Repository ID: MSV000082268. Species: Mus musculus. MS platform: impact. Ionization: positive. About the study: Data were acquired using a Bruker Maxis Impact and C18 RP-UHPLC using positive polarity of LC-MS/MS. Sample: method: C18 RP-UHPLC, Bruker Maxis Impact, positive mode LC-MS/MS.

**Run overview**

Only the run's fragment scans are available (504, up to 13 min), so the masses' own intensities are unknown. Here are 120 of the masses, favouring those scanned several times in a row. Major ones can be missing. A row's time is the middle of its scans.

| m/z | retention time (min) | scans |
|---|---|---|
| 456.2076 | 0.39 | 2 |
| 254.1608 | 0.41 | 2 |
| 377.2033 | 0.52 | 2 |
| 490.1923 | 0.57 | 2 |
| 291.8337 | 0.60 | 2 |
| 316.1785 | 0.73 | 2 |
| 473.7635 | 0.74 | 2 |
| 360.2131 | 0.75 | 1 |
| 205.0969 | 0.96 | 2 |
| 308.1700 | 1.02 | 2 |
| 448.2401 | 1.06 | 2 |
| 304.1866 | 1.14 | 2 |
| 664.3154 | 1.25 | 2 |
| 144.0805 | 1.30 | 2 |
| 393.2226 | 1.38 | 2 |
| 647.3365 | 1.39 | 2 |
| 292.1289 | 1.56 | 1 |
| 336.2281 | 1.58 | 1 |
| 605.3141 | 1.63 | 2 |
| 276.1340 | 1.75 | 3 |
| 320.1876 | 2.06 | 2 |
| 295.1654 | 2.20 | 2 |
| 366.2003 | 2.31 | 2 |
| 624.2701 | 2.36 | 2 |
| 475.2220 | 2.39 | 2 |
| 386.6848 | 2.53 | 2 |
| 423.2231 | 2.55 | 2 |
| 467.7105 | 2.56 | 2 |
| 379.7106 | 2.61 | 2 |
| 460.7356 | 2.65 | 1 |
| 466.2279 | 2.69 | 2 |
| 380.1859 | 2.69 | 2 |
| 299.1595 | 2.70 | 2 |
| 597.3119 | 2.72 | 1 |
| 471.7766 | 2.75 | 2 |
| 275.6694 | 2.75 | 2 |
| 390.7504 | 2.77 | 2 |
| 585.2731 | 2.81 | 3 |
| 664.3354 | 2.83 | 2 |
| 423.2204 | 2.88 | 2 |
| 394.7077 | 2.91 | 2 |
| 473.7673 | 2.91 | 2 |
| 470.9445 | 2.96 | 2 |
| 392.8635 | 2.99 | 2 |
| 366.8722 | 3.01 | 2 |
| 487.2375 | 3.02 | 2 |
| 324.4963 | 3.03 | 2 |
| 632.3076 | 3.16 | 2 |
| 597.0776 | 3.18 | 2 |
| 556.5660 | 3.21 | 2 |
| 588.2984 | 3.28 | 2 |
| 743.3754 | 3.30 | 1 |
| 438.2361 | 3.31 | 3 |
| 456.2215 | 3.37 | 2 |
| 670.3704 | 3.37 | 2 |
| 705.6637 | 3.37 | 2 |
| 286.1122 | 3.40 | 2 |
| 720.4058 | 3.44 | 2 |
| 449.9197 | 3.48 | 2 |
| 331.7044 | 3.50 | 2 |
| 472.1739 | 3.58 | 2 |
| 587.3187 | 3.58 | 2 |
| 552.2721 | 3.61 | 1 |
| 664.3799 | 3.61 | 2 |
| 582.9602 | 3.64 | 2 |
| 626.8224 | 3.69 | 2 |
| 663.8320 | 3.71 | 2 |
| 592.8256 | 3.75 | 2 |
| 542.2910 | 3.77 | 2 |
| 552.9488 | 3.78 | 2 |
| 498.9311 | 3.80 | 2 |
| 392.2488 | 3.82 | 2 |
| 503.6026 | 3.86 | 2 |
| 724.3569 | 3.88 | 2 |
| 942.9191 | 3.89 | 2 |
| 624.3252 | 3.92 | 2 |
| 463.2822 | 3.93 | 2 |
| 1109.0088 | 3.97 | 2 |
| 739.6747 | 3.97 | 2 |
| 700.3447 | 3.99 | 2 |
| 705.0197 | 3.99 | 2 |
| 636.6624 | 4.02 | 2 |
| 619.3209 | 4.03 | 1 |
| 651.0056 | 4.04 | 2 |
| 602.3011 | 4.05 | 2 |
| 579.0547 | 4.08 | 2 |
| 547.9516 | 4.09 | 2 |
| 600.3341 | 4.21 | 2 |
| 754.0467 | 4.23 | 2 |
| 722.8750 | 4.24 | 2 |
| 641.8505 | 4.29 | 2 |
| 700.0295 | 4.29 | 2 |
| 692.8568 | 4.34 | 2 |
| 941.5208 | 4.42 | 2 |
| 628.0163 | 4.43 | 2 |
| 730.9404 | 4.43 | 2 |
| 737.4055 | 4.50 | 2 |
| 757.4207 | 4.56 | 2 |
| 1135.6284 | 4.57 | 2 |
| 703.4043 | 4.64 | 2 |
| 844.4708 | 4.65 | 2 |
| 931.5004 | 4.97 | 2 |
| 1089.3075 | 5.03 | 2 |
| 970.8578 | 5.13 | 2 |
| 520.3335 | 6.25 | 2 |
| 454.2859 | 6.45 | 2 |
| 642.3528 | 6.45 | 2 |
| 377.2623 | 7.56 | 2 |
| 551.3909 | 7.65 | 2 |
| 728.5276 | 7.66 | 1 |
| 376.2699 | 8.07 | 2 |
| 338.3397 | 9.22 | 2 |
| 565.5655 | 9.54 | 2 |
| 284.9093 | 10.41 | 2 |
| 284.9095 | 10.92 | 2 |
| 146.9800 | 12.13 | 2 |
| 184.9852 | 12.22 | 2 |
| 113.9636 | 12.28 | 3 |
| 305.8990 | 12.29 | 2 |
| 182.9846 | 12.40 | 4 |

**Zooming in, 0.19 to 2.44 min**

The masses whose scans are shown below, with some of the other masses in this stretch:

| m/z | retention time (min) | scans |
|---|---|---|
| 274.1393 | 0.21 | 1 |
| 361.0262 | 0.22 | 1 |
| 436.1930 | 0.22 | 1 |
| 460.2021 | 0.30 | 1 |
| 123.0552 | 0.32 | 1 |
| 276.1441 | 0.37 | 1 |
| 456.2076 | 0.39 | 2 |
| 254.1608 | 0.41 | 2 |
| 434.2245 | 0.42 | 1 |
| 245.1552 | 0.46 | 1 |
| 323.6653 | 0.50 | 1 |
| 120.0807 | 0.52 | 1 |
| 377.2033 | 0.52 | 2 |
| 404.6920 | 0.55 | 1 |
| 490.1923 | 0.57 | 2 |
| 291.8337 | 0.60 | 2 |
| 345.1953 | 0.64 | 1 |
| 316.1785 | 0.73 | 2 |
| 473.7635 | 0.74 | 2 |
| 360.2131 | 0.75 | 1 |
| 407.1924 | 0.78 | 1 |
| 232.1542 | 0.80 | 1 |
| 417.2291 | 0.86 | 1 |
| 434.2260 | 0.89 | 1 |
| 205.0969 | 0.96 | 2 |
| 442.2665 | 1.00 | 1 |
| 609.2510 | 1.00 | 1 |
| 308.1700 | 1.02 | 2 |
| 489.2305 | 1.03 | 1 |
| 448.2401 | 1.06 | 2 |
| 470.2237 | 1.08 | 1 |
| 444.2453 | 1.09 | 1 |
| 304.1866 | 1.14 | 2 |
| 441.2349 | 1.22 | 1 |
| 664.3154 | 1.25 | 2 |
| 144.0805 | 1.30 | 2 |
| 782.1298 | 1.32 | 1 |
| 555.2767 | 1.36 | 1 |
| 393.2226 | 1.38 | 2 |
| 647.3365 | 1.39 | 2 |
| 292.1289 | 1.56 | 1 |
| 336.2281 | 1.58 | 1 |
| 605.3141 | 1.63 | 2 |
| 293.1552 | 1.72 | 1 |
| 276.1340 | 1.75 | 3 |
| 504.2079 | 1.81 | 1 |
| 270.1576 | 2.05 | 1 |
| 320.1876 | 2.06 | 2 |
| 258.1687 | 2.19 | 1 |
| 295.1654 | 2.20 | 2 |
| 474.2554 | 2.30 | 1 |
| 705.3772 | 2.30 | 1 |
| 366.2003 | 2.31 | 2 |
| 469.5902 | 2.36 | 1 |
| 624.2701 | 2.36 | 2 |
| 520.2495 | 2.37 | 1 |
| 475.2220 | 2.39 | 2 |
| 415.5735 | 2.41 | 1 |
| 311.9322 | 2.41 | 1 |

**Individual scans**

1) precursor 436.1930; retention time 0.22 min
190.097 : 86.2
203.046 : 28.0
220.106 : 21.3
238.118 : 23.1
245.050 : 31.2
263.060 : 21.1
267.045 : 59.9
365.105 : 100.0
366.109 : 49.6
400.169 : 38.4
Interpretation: Losses from the precursor: 2 H2O to 400.169.

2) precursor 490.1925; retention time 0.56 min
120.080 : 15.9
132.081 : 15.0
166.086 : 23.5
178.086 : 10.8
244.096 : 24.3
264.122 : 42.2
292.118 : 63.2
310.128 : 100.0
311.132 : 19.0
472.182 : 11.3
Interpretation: Likely formula C21H31NO12 ([M+H]+, ion C21H32NO12+). Estimated probability 0.99.
Candidates for C21H31NO12 [M+H]+, with the chance of each:
O=C(O)C(Cc1ccccc1)NCC1(O)OCC(O)C(OC2OC(CO)C(O)C(O)C2O)C1O 0.24
O=C(O)C(Cc1ccccc1)NCC1(O)OC(CO)C(OC2OC(CO)C(O)C(O)C2O)C1O (in silico) 0.06
something else 0.70
Peak formulas, by exact mass:
472.182 C21H30NO11+ loss of H2O
310.128 C15H20NO6+
292.118 C15H18NO5+
264.122 C14H18NO4+
244.096 C14H14NO3+
178.086 C10H12NO2+
166.086 C9H12NO2+
132.081 C9H10N+
120.080 C8H10N+

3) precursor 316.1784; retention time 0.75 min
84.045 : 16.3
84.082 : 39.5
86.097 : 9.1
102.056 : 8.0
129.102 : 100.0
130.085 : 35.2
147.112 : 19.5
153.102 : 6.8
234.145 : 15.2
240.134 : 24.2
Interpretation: Small ions: 102.056 C4H8NO2+, 86.097 C5H12N+, 84.082 C5H10N+, 84.045 C4H6NO+.

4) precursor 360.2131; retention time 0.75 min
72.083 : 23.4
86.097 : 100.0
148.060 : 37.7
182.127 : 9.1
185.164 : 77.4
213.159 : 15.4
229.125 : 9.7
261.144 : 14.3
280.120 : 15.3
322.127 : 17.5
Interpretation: Likely formula C16H29N3O6 ([M+H]+, ion C16H30N3O6+). Estimated probability 0.95.
Candidates for C16H29N3O6 [M+H]+, with the chance of each:
Leu-Val-Glu, CC(C)CC(N)C(=O)NC(C(=O)NC(CCC(=O)O)C(=O)O)C(C)C 0.18
Ile-Val-Glu, CCC(C)C(N)C(=O)NC(C(=O)NC(CCC(=O)O)C(=O)O)C(C)C 0.09
Val-Leu-Glu, CC(C)CC(NC(=O)C(N)C(C)C)C(=O)NC(CCC(=O)O)C(=O)O 0.04
something else 0.69
Peak formulas, by exact mass:
261.144 C11H21N2O5+ loss of C5H9NO
213.159 C11H21N2O2+
185.164 C10H21N2O+
182.127 C9H16N3O+
148.060 C5H10NO4+
86.097 C5H12N+

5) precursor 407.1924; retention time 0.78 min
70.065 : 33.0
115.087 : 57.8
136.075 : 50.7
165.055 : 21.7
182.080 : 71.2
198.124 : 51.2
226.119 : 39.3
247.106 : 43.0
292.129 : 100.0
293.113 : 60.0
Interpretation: [M+H]+ of C19H26N4O6; probably Pro-Gln-Tyr, NC(=O)CCC(NC(=O)C1CCCN1)C(=O)NC(Cc1ccc(O)cc1)C(=O)O or a near isomer. Estimated probability 0.79. Class: Polypeptides.
Peak formulas, by exact mass:
293.113 C14H17N2O5+
292.129 C14H18N3O4+
247.106 C13H15N2O3+
226.119 C10H16N3O3+
198.124 C9H16N3O2+
182.080 C9H12NO3+
165.055 C9H9O3+
136.075 C8H10NO+
115.087 C5H11N2O+
70.065 C4H8N+

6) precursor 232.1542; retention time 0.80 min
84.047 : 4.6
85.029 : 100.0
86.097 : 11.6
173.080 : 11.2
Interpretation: Composition C11H22NO4+; not identified further. Estimated probability 1.00.
Peak formulas, by exact mass:
173.080 C8H13O4+ loss of C3H9N
86.097 C5H12N+
85.029 C4H5O2+

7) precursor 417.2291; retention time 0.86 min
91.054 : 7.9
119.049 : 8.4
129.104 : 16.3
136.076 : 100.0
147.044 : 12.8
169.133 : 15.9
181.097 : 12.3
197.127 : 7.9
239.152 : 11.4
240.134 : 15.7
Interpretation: Small ions: 91.054 C7H7+.

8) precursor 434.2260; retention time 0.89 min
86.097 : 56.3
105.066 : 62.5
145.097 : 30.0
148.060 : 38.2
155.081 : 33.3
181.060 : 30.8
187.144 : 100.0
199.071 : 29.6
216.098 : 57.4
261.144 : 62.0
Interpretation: Likely formula C17H31N5O8 ([M+H]+, ion C17H32N5O8+). Estimated probability 0.88.
Peak formulas, by exact mass:
261.144 C11H21N2O5+
216.098 C8H14N3O4+
199.071 C8H11N2O4+
187.144 C9H19N2O2+
181.060 C8H9N2O3+
155.081 C7H11N2O2+
148.060 C5H10NO4+
145.097 C6H13N2O2+
105.066 C3H9N2O2+
86.097 C5H12N+

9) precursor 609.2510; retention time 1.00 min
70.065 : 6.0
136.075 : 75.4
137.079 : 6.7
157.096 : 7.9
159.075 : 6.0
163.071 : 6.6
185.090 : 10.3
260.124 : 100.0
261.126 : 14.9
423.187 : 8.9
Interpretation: Likely formula C26H36N6O11 ([M+H]+, ion C26H37N6O11+). Estimated probability 0.98. Class: Polypeptides.
Peak formulas, by exact mass:
260.124 C10H18N3O5+
185.090 C6H11N5O2+•
163.071 C5H11N2O4+
157.096 C7H13N2O2+
136.075 C8H10NO+
70.065 C4H8N+

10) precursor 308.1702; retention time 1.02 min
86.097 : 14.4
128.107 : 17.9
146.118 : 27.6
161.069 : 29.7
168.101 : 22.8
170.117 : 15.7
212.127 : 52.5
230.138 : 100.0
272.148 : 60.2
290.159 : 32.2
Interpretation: Likely formula C13H25NO7 ([M+H]+, ion C13H26NO7+). Estimated probability 0.98.
Peak formulas, by exact mass:
290.159 C13H24NO6+ loss of H2O
272.148 C13H22NO5+ loss of 2 H2O
230.138 C11H20NO4+ loss of C2H6O3
212.127 C11H18NO3+
170.117 C9H16NO2+
168.101 C9H14NO2+
146.118 C7H16NO2+
128.107 C7H14NO+
86.097 C5H12N+

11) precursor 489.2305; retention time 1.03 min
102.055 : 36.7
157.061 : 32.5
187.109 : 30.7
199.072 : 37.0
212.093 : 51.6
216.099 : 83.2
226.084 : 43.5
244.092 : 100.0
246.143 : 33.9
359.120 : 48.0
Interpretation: Tentatively CCC(C)C(NC(=O)C(CC(N)=O)NC(=O)C(CCC(=O)O)NC(=O)C(N)CC(N)=O)C(=O)O or a related isomer (C19H32N6O9, [M+H]+). Estimated probability 0.52.
Candidates for C19H32N6O9 [M+H]+, with the chance of each:
CCC(C)C(NC(=O)C(CC(N)=O)NC(=O)C(CCC(=O)O)NC(=O)C(N)CC(N)=O)C(=O)O 0.25
CC(C)CC(NC(=O)C(CC(N)=O)NC(=O)C(CCC(=O)O)NC(=O)C(N)CC(N)=O)C(=O)O (in silico) 0.08
something else 0.67
Peak formulas, by exact mass:
359.120 C13H19N4O8+
244.092 C9H14N3O5+
216.099 C8H14N3O4+
212.093 C11H10N5+
187.109 C11H13N3+•
157.061 C6H9N2O3+
102.055 C4H8NO2+

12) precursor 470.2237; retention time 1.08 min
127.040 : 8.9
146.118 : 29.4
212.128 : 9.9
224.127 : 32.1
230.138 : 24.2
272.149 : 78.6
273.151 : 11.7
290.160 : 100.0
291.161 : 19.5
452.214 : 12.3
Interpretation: Likely formula C19H35NO12 ([M+H]+, ion C19H36NO12+). Estimated probability 0.98.
Peak formulas, by exact mass:
452.214 C19H34NO11+ loss of H2O
290.160 C13H24NO6+
272.149 C13H22NO5+
230.138 C11H20NO4+
224.127 C12H18NO3+
212.128 C11H18NO3+
146.118 C7H16NO2+
127.040 C6H7O3+

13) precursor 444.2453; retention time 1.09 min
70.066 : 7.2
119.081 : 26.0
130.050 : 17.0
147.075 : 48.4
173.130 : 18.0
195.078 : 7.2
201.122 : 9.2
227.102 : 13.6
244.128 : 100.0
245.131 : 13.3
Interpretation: Likely formula C19H33N5O7 ([M+H]+, ion C19H34N5O7+). Estimated probability 0.97.
Candidates for C19H33N5O7 [M+H]+, with the chance of each:
CCC(C)C(NC(=O)C(N)CO)C(=O)N1CCCC1C(=O)NC(CCC(N)=O)C(=O)O (in silico) 0.13
CC(C)CC(NC(=O)C(N)CO)C(=O)N1CCCC1C(=O)NC(CCC(N)=O)C(=O)O (in silico) 0.06
something else 0.81
Peak formulas, by exact mass:
244.128 C10H18N3O4+
227.102 C10H15N2O4+
130.050 C5H8NO3+
119.081 C4H11N2O2+
70.066 C4H8N+

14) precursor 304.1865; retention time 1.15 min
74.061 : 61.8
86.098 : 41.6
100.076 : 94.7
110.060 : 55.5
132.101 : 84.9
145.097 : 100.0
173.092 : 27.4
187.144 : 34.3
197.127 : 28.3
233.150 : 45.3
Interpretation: Likely formula C13H25N3O5 ([M+H]+, ion C13H26N3O5+). This scan alone may not settle the call. Estimated probability 0.89.
Candidates for C13H25N3O5 [M+H]+, with the chance of each:
Ala-Thr-Leu, CC(C)CC(NC(=O)C(NC(=O)C(C)N)C(C)O)C(=O)O 0.14
Ala-Thr-Ile, CCC(C)C(NC(=O)C(NC(=O)C(C)N)C(C)O)C(=O)O 0.05
something else 0.81
Peak formulas, by exact mass:
233.150 C10H21N2O4+ loss of C3H5NO
197.127 C10H17N2O2+
187.144 C9H19N2O2+
173.092 C7H13N2O3+
145.097 C6H13N2O2+
132.101 C6H14NO2+
110.060 C6H8NO+
100.076 C5H10NO+
74.061 C3H8NO+

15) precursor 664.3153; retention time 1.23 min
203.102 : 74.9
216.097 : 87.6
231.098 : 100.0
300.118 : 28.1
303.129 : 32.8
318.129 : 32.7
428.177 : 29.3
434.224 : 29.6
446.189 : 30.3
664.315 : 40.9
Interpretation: Likely formula C26H45N7O13 ([M+H]+, ion C26H46N7O13+). Estimated probability 0.94.
Candidates for C26H45N7O13 [M+H]+, with the chance of each:
CC(C)CC(NC(=O)C(CO)NC(=O)C(CCC(N)=O)NC(=O)C(CO)NC(=O)C(CCC(=O)O)NC(=O)C(N)C(C)O)C(=O)O (in silico) 0.13
something else 0.87
Peak formulas, by exact mass:
664.315 precursor
216.097 C8H14N3O4+

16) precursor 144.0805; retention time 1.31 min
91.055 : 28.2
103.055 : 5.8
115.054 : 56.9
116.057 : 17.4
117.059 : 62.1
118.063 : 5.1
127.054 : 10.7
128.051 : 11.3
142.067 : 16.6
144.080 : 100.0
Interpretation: Composition C10H10N+; not identified further.

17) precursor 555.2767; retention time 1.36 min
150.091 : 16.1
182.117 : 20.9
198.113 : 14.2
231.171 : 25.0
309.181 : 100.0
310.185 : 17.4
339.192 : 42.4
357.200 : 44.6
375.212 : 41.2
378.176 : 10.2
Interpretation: Losses from the precursor: C6H12O6 to 375.212, C12H20O10 to 231.171.

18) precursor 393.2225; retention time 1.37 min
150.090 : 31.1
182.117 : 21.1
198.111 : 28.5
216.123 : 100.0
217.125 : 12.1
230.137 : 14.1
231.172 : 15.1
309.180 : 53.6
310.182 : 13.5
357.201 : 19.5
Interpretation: Likely formula C17H32N2O8 ([M+H]+, ion C17H33N2O8+). Estimated probability 0.97.
Peak formulas, by exact mass:
357.201 C17H29N2O6+ loss of 2 H2O
309.180 C16H25N2O4+
231.172 C16H23O+
230.137 C11H20NO4+
216.123 C10H18NO4+
198.111 C10H16NO3+
182.117 C10H16NO2+

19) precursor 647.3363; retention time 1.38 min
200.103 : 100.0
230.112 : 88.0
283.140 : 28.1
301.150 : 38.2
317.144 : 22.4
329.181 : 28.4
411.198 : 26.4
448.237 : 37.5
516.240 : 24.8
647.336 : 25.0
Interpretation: Likely formula C26H46N8O11 ([M+H]+, ion C26H47N8O11+). Estimated probability 0.94.
Candidates for C26H46N8O11 [M+H]+, with the chance of each:
CC(C)CC(NC(=O)C(CO)NC(=O)C(CCC(N)=O)NC(=O)C(NC(=O)C(CCC(N)=O)NC(=O)C(C)N)C(C)O)C(=O)O (in silico) 0.19
something else 0.81
Peak formulas, by exact mass:
647.336 precursor
230.112 C9H16N3O4+
200.103 C8H14N3O3+

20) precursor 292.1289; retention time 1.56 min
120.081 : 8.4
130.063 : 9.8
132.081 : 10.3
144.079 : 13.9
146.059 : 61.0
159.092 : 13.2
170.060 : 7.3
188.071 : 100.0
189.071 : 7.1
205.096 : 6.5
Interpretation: Tentatively NC(CO)C(=O)NC(Cc1c[nH]c2ccccc12)C(=O)O or a related isomer (C14H17N3O4, [M+H]+). Estimated probability 0.68.
Peak formulas, by exact mass:
205.096 C11H13N2O2+ loss of C3H5NO2
188.071 C11H10NO2+
170.060 C11H8NO+
159.092 C10H11N2+
146.059 C9H8NO+
132.081 C9H10N+
120.081 C8H10N+

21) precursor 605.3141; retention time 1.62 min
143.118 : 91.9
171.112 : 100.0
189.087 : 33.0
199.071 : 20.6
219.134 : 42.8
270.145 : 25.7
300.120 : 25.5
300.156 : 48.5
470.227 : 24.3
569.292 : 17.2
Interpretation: Likely formula C25H44N6O11 ([M+H]+, ion C25H45N6O11+). Estimated probability 0.84.
Peak formulas, by exact mass:
569.292 C25H41N6O9+ loss of 2 H2O
300.156 C13H22N3O5+
270.145 C12H20N3O4+
171.112 C8H15N2O2+
143.118 C7H15N2O+

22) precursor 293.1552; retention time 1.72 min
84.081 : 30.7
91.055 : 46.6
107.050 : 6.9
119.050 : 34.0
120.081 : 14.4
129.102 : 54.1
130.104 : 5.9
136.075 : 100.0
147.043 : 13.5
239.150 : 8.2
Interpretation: Small ions: 120.081 C8H10N+, 91.055 C7H7+, 84.081 C5H10N+.

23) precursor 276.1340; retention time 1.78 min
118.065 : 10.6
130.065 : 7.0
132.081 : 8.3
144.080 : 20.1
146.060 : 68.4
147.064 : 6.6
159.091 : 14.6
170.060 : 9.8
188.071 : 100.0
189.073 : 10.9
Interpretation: [M+H]+ of C14H17N3O3; probably Alanyl-tryptophan, CC(N)C(=O)NC(Cc1c[nH]c2ccccc12)C(=O)O or a near isomer. Estimated probability 0.71.
Peak formulas, by exact mass:
188.071 C11H10NO2+ loss of C3H8N2O
170.060 C11H8NO+
159.091 C10H11N2+
146.060 C9H8NO+
144.080 C10H10N+
132.081 C9H10N+
130.065 C9H8N+
118.065 C8H8N+

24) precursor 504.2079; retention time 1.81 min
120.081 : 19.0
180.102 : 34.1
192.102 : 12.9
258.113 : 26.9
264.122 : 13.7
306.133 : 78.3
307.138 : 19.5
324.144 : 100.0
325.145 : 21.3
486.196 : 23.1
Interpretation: Losses from the precursor: H2O to 486.196, C6H12O6 to 324.144, C12H20O10 to 180.102. Small ions: 120.081 C8H10N+. Tentative formulas, best first: C26H34NO7S+, score 0.13.

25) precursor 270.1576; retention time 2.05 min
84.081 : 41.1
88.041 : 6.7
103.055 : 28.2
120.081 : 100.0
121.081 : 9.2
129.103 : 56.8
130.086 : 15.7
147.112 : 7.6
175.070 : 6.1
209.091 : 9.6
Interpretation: Small ions: 147.112 C6H15N2O2+, 129.103 C6H13N2O+, 120.081 C8H10N+, 103.055 C8H7+, 84.081 C5H10N+. Tentative formulas, best first: C11H20N5O3+, score 0.12.

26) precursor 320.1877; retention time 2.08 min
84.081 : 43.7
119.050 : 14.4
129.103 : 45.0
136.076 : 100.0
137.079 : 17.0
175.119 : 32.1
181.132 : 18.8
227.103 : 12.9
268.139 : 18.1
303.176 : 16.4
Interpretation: Small ions: 129.103 C6H13N2O+, 84.081 C5H10N+.

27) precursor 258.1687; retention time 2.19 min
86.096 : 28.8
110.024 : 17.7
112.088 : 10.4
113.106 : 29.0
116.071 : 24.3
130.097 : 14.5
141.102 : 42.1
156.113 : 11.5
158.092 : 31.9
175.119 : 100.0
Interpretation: Ion formula probably C13H24NO4+. The call may need more than this one scan. Estimated probability 0.63.
Candidates for C13H23NO4 [M+H]+, with the chance of each:
4-oxo-4-(2,2,6,6-tetramethylpiperidin-4-yl)oxybutanoic acid, CC1(C)CC(OC(=O)CCC(=O)O)CC(C)(C)N1 0.22
something else 0.78
Peak formulas, by exact mass:
116.071 C5H10NO2+
110.024 C5H4NO2+
86.096 C5H12N+

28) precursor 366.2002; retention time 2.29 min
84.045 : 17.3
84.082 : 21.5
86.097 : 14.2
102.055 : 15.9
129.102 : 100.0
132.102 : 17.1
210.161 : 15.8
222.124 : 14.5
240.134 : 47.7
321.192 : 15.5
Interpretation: Small ions: 102.055 C4H8NO2+, 86.097 C5H12N+, 84.082 C5H10N+, 84.045 C4H6NO+.

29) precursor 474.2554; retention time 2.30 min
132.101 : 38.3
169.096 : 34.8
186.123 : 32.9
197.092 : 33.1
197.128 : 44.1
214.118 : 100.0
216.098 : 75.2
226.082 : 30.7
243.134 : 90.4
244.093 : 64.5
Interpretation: Likely formula C20H35N5O8 ([M+H]+, ion C20H36N5O8+). Estimated probability 0.98.
Candidates for C20H35N5O8 [M+H]+, with the chance of each:
CC(C)CC(NC(=O)C(CCC(=O)O)NC(=O)C(CC(N)=O)NC(=O)C(N)C(C)C)C(=O)O (in silico) 0.11
CCC(C)C(NC(=O)C(CCC(=O)O)NC(=O)C(CC(N)=O)NC(=O)C(N)C(C)C)C(=O)O (in silico) 0.04
something else 0.85
Peak formulas, by exact mass:
244.093 C9H14N3O5+
243.134 C11H19N2O4+
226.082 C9H12N3O4+
216.098 C8H14N3O4+
214.118 C9H16N3O3+
197.128 C10H17N2O2+
197.092 C9H13N2O3+
186.123 C8H16N3O2+
169.096 C8H13N2O2+
132.101 C6H14NO2+

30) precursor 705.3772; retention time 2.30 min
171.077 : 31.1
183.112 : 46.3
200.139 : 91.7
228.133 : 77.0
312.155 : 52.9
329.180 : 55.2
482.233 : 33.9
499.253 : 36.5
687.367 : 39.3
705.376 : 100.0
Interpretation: Likely formula C29H52N8O12 ([M+H]+, ion C29H53N8O12+). Estimated probability 0.88.
Peak formulas, by exact mass:
705.376 precursor
687.367 C29H51N8O11+ loss of H2O
228.133 C10H18N3O3+
200.139 C9H18N3O2+
183.112 C9H15N2O2+
171.077 C7H11N2O3+

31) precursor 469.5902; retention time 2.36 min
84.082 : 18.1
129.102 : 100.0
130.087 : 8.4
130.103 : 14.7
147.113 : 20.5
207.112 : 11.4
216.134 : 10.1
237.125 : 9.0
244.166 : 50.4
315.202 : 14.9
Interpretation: Unknown.

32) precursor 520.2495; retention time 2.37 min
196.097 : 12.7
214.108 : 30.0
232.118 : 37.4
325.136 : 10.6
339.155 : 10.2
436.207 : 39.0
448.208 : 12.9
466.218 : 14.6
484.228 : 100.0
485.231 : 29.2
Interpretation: Ion formula probably C22H38N3O11+. Estimated probability 0.64.
Peak formulas, by exact mass:
484.228 C22H34N3O9+ loss of 2 H2O
466.218 C22H32N3O8+ loss of 3 H2O
448.208 C22H30N3O7+
436.207 C21H30N3O7+
339.155 C16H23N2O6+
232.118 C10H18NO5+
214.108 C10H16NO4+
196.097 C10H14NO3+

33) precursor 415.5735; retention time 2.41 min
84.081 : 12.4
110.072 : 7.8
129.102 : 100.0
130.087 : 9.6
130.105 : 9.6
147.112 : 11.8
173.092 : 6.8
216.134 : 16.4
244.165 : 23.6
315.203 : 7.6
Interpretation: Small ions: 147.112 C6H15N2O2+, 84.081 C5H10N+.

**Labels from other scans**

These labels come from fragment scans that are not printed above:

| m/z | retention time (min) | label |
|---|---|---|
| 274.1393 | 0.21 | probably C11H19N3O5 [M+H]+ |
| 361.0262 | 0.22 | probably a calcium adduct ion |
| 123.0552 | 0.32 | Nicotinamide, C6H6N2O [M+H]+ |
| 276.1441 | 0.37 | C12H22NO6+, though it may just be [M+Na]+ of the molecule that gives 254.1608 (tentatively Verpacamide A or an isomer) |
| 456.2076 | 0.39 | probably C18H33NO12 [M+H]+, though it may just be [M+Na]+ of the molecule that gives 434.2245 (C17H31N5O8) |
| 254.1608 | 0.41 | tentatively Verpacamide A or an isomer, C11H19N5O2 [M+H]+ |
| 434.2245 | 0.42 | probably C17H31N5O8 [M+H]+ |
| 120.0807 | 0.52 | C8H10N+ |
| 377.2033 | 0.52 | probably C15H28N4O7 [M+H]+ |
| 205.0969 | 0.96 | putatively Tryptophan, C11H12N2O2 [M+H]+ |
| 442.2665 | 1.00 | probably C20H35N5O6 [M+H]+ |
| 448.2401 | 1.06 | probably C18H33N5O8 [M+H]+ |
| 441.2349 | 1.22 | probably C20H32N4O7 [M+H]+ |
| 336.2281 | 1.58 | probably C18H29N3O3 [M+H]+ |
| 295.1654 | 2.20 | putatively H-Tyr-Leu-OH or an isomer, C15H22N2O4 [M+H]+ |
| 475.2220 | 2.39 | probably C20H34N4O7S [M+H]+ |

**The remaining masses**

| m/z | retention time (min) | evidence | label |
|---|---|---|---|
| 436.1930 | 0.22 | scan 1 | unknown |
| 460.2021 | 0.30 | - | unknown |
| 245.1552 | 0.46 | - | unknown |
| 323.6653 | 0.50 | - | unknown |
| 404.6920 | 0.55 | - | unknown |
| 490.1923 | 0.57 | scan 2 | probably C21H31NO12 [M+H]+ |
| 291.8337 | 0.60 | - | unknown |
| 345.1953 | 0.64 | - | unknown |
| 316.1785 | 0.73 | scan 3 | unknown |
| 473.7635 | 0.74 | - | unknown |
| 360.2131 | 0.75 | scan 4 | probably C16H29N3O6 [M+H]+ |
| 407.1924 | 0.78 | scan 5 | likely Pro-Gln-Tyr or an isomer, C19H26N4O6 [M+H]+ |
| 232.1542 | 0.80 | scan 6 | C11H22NO4+ |
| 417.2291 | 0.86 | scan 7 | unknown |
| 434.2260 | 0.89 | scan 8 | probably C17H31N5O8 [M+H]+ |
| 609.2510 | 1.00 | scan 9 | probably C26H36N6O11 [M+H]+ |
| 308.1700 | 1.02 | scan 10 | probably C13H25NO7 [M+H]+ |
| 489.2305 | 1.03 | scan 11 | tentatively CCC(C)C(NC(=O)C(CC(N)=O)NC(=O)C(CCC(=O)O)NC(=O)C(N)CC(N)=O)C(=O)O or an isomer, C19H32N6O9 [M+H]+ |
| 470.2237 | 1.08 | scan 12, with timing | probably C19H35NO12 [M+H]+, though it may just be [M+Na]+ of the molecule that gives 448.2401 (C18H33N5O8) |
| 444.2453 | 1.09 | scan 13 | probably C19H33N5O7 [M+H]+ |
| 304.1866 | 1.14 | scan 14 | probably C13H25N3O5 [M+H]+ |
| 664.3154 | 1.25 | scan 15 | probably C26H45N7O13 [M+H]+ |
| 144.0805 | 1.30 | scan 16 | probably C10H10N+ |
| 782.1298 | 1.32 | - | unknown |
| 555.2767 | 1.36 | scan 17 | unknown |
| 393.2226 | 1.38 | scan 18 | probably C17H32N2O8 [M+H]+ |
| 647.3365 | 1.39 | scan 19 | probably C26H46N8O11 [M+H]+ |
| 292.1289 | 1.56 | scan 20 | tentatively NC(CO)C(=O)NC(Cc1c[nH]c2ccccc12)C(=O)O or an isomer, C14H17N3O4 [M+H]+ |
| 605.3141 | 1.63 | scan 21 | probably C25H44N6O11 [M+H]+ |
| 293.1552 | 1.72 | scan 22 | unknown |
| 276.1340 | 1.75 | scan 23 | likely Alanyl-tryptophan or an isomer, C14H17N3O3 [M+H]+ |
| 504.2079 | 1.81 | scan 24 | unknown |
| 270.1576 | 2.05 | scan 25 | unknown |
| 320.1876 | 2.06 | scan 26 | unknown |
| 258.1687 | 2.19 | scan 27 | tentatively C13H24NO4+ |
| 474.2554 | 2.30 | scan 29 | probably C20H35N5O8 [M+H]+ |
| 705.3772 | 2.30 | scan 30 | probably C29H52N8O12 [M+H]+ |
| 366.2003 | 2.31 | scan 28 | unknown |
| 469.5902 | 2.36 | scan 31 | unknown |
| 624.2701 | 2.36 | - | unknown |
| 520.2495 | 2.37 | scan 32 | tentatively C22H38N3O11+ |
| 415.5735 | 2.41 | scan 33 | unknown |
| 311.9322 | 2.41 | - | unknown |